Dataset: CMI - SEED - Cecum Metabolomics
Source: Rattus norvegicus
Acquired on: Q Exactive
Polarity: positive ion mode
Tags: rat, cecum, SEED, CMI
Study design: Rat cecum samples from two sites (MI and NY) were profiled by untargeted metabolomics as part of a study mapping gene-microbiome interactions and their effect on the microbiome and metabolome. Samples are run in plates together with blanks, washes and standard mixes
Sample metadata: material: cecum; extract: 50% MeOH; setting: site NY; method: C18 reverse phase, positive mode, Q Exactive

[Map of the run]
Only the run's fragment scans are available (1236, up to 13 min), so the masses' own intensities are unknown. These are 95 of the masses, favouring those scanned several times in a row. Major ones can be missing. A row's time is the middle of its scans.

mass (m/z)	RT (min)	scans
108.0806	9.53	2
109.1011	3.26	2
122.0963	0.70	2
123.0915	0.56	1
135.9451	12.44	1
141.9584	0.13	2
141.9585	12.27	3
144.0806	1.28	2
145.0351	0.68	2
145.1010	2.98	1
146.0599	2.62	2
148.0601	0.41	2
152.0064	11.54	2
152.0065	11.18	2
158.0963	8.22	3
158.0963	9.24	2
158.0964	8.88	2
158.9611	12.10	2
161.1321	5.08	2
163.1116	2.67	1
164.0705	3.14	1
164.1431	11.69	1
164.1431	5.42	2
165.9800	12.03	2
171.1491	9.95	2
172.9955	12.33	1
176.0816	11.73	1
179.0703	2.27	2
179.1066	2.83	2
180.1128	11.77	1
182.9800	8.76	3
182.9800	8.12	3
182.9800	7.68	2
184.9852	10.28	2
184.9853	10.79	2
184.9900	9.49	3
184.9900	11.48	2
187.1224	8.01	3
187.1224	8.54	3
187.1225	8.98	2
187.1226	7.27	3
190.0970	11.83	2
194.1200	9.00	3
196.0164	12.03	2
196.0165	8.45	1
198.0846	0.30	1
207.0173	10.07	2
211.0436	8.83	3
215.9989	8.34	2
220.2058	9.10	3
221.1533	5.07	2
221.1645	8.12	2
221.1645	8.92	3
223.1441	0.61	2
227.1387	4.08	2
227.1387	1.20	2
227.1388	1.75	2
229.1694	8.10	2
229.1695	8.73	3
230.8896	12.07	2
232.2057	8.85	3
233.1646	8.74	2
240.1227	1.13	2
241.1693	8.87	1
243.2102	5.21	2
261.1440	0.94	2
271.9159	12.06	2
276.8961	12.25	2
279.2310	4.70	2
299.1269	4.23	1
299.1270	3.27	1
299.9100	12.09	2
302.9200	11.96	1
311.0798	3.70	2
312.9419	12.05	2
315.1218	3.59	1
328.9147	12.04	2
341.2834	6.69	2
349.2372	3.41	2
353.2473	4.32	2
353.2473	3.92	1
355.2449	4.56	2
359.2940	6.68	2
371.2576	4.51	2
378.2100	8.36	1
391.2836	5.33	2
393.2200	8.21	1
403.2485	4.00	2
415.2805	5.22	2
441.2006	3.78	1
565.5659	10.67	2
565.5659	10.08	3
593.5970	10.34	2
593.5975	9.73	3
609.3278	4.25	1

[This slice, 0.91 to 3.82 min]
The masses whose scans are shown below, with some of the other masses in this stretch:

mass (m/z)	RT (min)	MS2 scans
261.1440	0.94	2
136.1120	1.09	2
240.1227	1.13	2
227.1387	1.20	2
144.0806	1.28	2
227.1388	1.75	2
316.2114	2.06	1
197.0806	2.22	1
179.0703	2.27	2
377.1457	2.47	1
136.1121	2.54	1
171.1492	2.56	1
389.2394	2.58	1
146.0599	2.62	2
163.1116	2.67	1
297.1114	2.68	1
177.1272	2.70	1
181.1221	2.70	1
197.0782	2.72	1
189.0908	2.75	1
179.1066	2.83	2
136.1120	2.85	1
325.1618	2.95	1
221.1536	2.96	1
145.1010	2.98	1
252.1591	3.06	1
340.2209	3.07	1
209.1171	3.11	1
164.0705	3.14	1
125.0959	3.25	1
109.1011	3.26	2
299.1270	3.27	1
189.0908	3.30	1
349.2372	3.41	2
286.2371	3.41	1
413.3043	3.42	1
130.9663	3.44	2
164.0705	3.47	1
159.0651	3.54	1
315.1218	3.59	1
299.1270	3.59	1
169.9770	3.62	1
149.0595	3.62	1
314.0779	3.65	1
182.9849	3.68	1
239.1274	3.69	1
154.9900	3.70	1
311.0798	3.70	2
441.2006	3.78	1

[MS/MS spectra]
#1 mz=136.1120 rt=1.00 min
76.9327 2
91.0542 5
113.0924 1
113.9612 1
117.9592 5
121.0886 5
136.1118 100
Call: Ion formula C9H14N+; adduct and structure open. Estimated probability 0.99.
Annotated peaks:
91.0542 C7H7+ (loss of C2H7N)
121.0886 C8H11N+•
136.1118 C9H14N+ precursor

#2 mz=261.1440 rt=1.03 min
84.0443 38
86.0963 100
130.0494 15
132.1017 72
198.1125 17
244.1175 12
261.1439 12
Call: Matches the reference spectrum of gamma-Glutamylleucine. Formula C11H20N2O5, ion [M+H]+, structure CC(C)CC(N=C(O)CCC(N)C(=O)O)C(=O)O. Isomers are not excluded.
Annotated peaks:
84.0443 C4H6NO+
86.0963 C5H12N+
130.0494 C5H8NO3+
132.1017 C6H14NO2+
198.1125 C10H16NO3+ (loss of CH5NO2)
244.1175 C11H18NO5+ (loss of NH3)
261.1439 C11H21N2O5+ precursor

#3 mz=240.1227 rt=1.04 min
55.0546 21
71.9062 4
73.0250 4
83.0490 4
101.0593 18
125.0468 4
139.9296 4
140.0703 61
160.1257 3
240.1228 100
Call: Ion formula C12H18NO4+; adduct and structure open. Estimated probability 0.99.
Ranked candidates for C12H17NO4 [M+H]+:
CCc1c(O)c(=O)ccn1CCCCC(=O)O (in silico) (0.17)
not listed (0.83)
Annotated peaks:
55.0546 C4H7+
83.0490 C5H7O+
101.0593 C5H9O2+
140.0703 C7H10NO2+
240.1228 C12H18NO4+ precursor

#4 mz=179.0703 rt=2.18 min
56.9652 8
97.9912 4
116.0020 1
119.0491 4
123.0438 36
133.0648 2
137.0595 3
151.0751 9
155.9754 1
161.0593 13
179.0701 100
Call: Ion C10H11O3+, likely [M+H]+ of C10H10O3; structure open. Estimated probability 0.93.
Ranked candidates for C10H10O3 [M+H]+:
5,6-dihydroxy-2-methyl-2,3-dihydroinden-1-one, CC1Cc2cc(O)c(O)cc2C1=O (0.18)
3-(3,4-dihydroxyphenyl)-2-methylprop-2-enal, CC(C=O)=Cc1ccc(O)c(O)c1 (0.04)
6,7-dihydroxy-3,4-dihydro-2H-naphthalen-1-one, O=C1CCCc2cc(O)c(O)cc21 (0.03)
not listed (0.75)
Annotated peaks:
119.0491 C8H7O+ (loss of C2H4O2)
123.0438 C7H7O2+ (loss of C3H4O)
133.0648 C9H9O+ (loss of CH2O2)
137.0595 C8H9O2+ (loss of C2H2O)
151.0751 C9H11O2+ (loss of CO)
161.0593 C10H9O2+ (loss of H2O)
179.0701 C10H11O3+ precursor

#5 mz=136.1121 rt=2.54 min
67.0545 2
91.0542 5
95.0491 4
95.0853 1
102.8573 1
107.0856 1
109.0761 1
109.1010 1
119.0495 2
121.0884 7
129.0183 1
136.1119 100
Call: Ion formula C9H14N+; adduct and structure open. Estimated probability 1.00.
Annotated peaks:
67.0545 C5H7+ (loss of C4H7N)
91.0542 C7H7+ (loss of C2H7N)
95.0853 C7H11+ (loss of C2H3N)
107.0856 C8H11+ (loss of CH3N)
109.1010 C8H13+ (loss of HCN)
121.0884 C8H11N+•
136.1119 C9H14N+ precursor

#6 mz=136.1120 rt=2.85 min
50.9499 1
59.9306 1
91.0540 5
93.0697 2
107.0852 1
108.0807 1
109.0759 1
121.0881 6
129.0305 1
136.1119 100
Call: Ion formula C9H14N+; adduct and structure open. Estimated probability 1.00.
Annotated peaks:
91.0540 C7H7+ (loss of C2H7N)
93.0697 C7H9+ (loss of C2H5N)
107.0852 C8H11+ (loss of CH3N)
108.0807 C7H10N+ (loss of C2H4)
121.0881 C8H11N+•
136.1119 C9H14N+ precursor

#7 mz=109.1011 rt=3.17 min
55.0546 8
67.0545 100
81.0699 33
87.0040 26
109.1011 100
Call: Ion formula C8H13+; adduct and structure open. Estimated probability 1.00.
Annotated peaks:
55.0546 C4H7+ (loss of C4H6)
67.0545 C5H7+ (loss of C3H6)
81.0699 C6H9+ (loss of C2H4)
109.1011 C8H13+ precursor

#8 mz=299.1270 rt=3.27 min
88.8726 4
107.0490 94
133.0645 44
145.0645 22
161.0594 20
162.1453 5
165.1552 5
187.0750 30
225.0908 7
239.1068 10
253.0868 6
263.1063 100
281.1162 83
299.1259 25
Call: Neutral formula C18H18O4 ([M+H]+); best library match Enterolactone, SMILES O=C1OCC(Cc2cccc(O)c2)C1Cc1cccc(O)c1.
Annotated peaks:
107.0490 C7H7O+
133.0645 C9H9O+
145.0645 C10H9O+
161.0594 C10H9O2+
187.0750 C12H11O2+
239.1068 C16H15O2+ (loss of C2H4O2)
263.1063 C18H15O2+ (loss of 2 H2O)
281.1162 C18H17O3+ (loss of H2O)
299.1259 C18H19O4+ precursor

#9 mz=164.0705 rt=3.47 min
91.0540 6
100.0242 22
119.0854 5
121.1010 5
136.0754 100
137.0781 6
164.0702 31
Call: Ion formula C9H10NO2+; adduct and structure open. Estimated probability 0.95.
Annotated peaks:
91.0540 C7H7+ (loss of C2H3NO2)
136.0754 C8H10NO+ (loss of CO)
164.0702 C9H10NO2+ precursor

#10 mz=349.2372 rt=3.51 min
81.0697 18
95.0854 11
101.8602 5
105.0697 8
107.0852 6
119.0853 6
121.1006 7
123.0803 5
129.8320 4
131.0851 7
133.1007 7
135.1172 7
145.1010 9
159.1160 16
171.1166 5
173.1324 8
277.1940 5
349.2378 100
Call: Ion C21H33O4+, likely [M+H]+ of C21H32O4; structure open. Estimated probability 0.88.
Ranked candidates for C21H32O4 [M+H]+:
17alpha,21-Dihydroxypregnenolone, CC12CCC(O)CC1=CCC1C2CCC2(C)C1CCC2(O)C(=O)CO (0.30)
5beta-dihydrocorticosterone, CC12CC(O)C3C(CCC4CC(=O)CCC43C)C1CCC2C(=O)CO (0.09)
C#CC1(O)C(O)C(O)C2C3CCC4CC(O)CCC4(C)C3CCC21C (0.04)
CC12CCC3C(CC(=O)C4CC(O)CCC43C)C1CCC2C(=O)CO (in silico) (0.04)
not listed (0.53)
Annotated peaks:
81.0697 C6H9+
95.0854 C7H11+
105.0697 C8H9+
107.0852 C8H11+
119.0853 C9H11+
121.1006 C9H13+
123.0803 C8H11O+
131.0851 C10H11+
133.1007 C10H13+
135.1172 C10H15+
145.1010 C11H13+
159.1160 C12H15+
171.1166 C13H15+
173.1324 C13H17+
277.1940 C21H25+
349.2378 C21H33O4+ precursor

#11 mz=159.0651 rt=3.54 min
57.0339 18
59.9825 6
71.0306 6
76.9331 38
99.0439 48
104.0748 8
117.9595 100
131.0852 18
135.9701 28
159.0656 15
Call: Best ion formula, uncertain: C7H11O4+. This scan alone may not settle the call.

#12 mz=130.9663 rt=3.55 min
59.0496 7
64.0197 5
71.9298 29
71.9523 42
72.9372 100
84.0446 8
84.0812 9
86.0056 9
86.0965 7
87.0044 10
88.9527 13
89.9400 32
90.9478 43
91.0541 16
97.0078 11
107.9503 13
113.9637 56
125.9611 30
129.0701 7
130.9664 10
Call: Reads as inorganic or metal-containing ion. Estimated probability 0.80.

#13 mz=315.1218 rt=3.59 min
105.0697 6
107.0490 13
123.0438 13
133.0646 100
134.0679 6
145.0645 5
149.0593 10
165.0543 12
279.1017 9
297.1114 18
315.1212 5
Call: Ion C18H19O5+, likely [M+H]+ of C18H18O5; structure open. Estimated probability 0.99.
Ranked candidates for C18H18O5 [M+H]+:
5-Hydroxyenterolactone, O=C1OCC(Cc2cccc(O)c2)C1Cc1cc(O)cc(O)c1 (0.26)
4'-Hydroxyenterolactone, O=C1OCC(Cc2ccc(O)c(O)c2)C1Cc1cccc(O)c1 (0.10)
4-Hydroxyenterolactone, O=C1OCC(Cc2cccc(O)c2)C1Cc1ccc(O)c(O)c1 (0.08)
6'-Hydroxyenterolactone, O=C1OCC(Cc2cc(O)ccc2O)C1Cc1cccc(O)c1 (0.04)
6-Hydroxyenterolactone, O=C1OCC(Cc2cccc(O)c2)C1Cc1cc(O)ccc1O (0.04)
not listed (0.48)
Annotated peaks:
105.0697 C8H9+
107.0490 C7H7O+
123.0438 C7H7O2+
133.0646 C9H9O+
145.0645 C10H9O+
149.0593 C9H9O2+
165.0543 C9H9O3+
279.1017 C18H15O3+ (loss of 2 H2O)
297.1114 C18H17O4+ (loss of H2O)
315.1212 C18H19O5+ precursor

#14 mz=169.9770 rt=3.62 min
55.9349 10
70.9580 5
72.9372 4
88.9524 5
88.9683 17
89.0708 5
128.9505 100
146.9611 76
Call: Reads as inorganic or metal-containing ion. Estimated probability 0.80.

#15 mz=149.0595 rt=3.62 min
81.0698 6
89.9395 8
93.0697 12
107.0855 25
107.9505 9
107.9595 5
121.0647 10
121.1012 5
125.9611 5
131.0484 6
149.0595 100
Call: Best ion formula, uncertain: C9H9O2+.

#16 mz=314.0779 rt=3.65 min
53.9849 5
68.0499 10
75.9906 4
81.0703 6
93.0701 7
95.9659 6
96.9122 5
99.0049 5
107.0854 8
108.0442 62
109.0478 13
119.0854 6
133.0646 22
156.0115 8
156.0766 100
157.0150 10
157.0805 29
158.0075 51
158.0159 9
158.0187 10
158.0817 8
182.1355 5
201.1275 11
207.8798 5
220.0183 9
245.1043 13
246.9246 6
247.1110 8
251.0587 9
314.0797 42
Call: Fragments with one fitting formula: 156.0766 C6H10N3O2+, 119.0854 C9H11+, 108.0442 C6H6NO+, 107.0854 C8H11+, 93.0701 C7H9+.

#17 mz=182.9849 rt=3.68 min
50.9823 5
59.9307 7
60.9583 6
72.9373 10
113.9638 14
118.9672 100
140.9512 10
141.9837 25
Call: Reads as inorganic or metal-containing ion. Estimated probability 0.80.

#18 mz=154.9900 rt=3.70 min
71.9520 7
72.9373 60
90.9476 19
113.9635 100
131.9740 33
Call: Reads as inorganic or metal-containing ion. Estimated probability 0.80.

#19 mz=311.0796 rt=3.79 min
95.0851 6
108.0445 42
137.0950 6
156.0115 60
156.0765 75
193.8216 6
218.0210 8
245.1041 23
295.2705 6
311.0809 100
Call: Sulfadimethoxine, C12H14N4O4S, [M+H]+, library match (level 2). SMILES COc1cc(NS(=O)(=O)c2ccc(N)cc2)nc(OC)n1.
Annotated peaks:
108.0445 C6H6NO+
156.0115 C6H6NO2S+
156.0765 C6H10N3O2+
311.0809 C12H15N4O4S+ precursor

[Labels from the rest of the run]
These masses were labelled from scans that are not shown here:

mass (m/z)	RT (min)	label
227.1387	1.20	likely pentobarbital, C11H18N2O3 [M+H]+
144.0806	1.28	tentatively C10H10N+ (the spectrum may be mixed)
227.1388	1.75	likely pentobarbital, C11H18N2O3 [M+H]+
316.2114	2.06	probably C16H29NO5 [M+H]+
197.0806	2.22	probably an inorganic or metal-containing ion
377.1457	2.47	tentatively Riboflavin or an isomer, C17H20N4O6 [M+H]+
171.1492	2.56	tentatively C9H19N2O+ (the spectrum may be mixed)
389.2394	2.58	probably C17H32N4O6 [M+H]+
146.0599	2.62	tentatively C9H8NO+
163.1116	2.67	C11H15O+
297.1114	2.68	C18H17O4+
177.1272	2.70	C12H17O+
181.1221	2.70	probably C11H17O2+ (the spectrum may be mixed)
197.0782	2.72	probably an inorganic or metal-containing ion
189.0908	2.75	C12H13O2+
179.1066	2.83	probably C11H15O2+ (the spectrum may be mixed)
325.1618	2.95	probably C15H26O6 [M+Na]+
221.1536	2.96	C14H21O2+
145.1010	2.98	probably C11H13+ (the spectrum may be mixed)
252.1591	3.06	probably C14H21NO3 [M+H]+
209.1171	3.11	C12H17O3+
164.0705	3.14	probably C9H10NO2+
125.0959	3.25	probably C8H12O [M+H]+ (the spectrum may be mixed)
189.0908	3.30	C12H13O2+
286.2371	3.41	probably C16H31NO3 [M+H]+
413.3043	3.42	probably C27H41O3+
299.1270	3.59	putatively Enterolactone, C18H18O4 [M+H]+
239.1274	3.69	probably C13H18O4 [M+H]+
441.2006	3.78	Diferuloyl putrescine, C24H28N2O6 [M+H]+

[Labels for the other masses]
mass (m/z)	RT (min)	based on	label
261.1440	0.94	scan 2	putatively gamma-Glutamylleucine or an isomer, C11H20N2O5 [M+H]+
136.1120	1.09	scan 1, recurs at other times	C9H14N+ (perhaps background, or a peak's tail)
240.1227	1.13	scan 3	C12H18NO4+
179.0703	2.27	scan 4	probably C10H10O3 [M+H]+
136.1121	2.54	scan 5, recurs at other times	C9H14N+ (perhaps background, or a peak's tail)
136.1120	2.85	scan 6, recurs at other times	C9H14N+ (perhaps background, or a peak's tail)
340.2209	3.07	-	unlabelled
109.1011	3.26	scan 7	C8H13+
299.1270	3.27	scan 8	putatively Enterolactone, C18H18O4 [M+H]+
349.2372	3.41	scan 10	probably C21H32O4 [M+H]+
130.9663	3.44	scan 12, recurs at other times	probably an inorganic or metal-containing ion (perhaps background, or a peak's tail)
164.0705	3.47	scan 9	C9H10NO2+
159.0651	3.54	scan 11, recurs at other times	tentatively C7H11O4+ (perhaps background, or a peak's tail)
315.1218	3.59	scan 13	probably C18H18O5 [M+H]+
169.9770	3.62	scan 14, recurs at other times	probably an inorganic or metal-containing ion (perhaps background, or a peak's tail)
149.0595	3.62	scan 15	tentatively C9H9O2+
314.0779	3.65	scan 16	unlabelled
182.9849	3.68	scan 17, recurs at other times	probably an inorganic or metal-containing ion (perhaps background, or a peak's tail)
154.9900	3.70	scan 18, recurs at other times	probably an inorganic or metal-containing ion (perhaps background, or a peak's tail)
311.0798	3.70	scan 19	putatively Sulfadimethoxine, C12H14N4O4S [M+H]+, often an added standard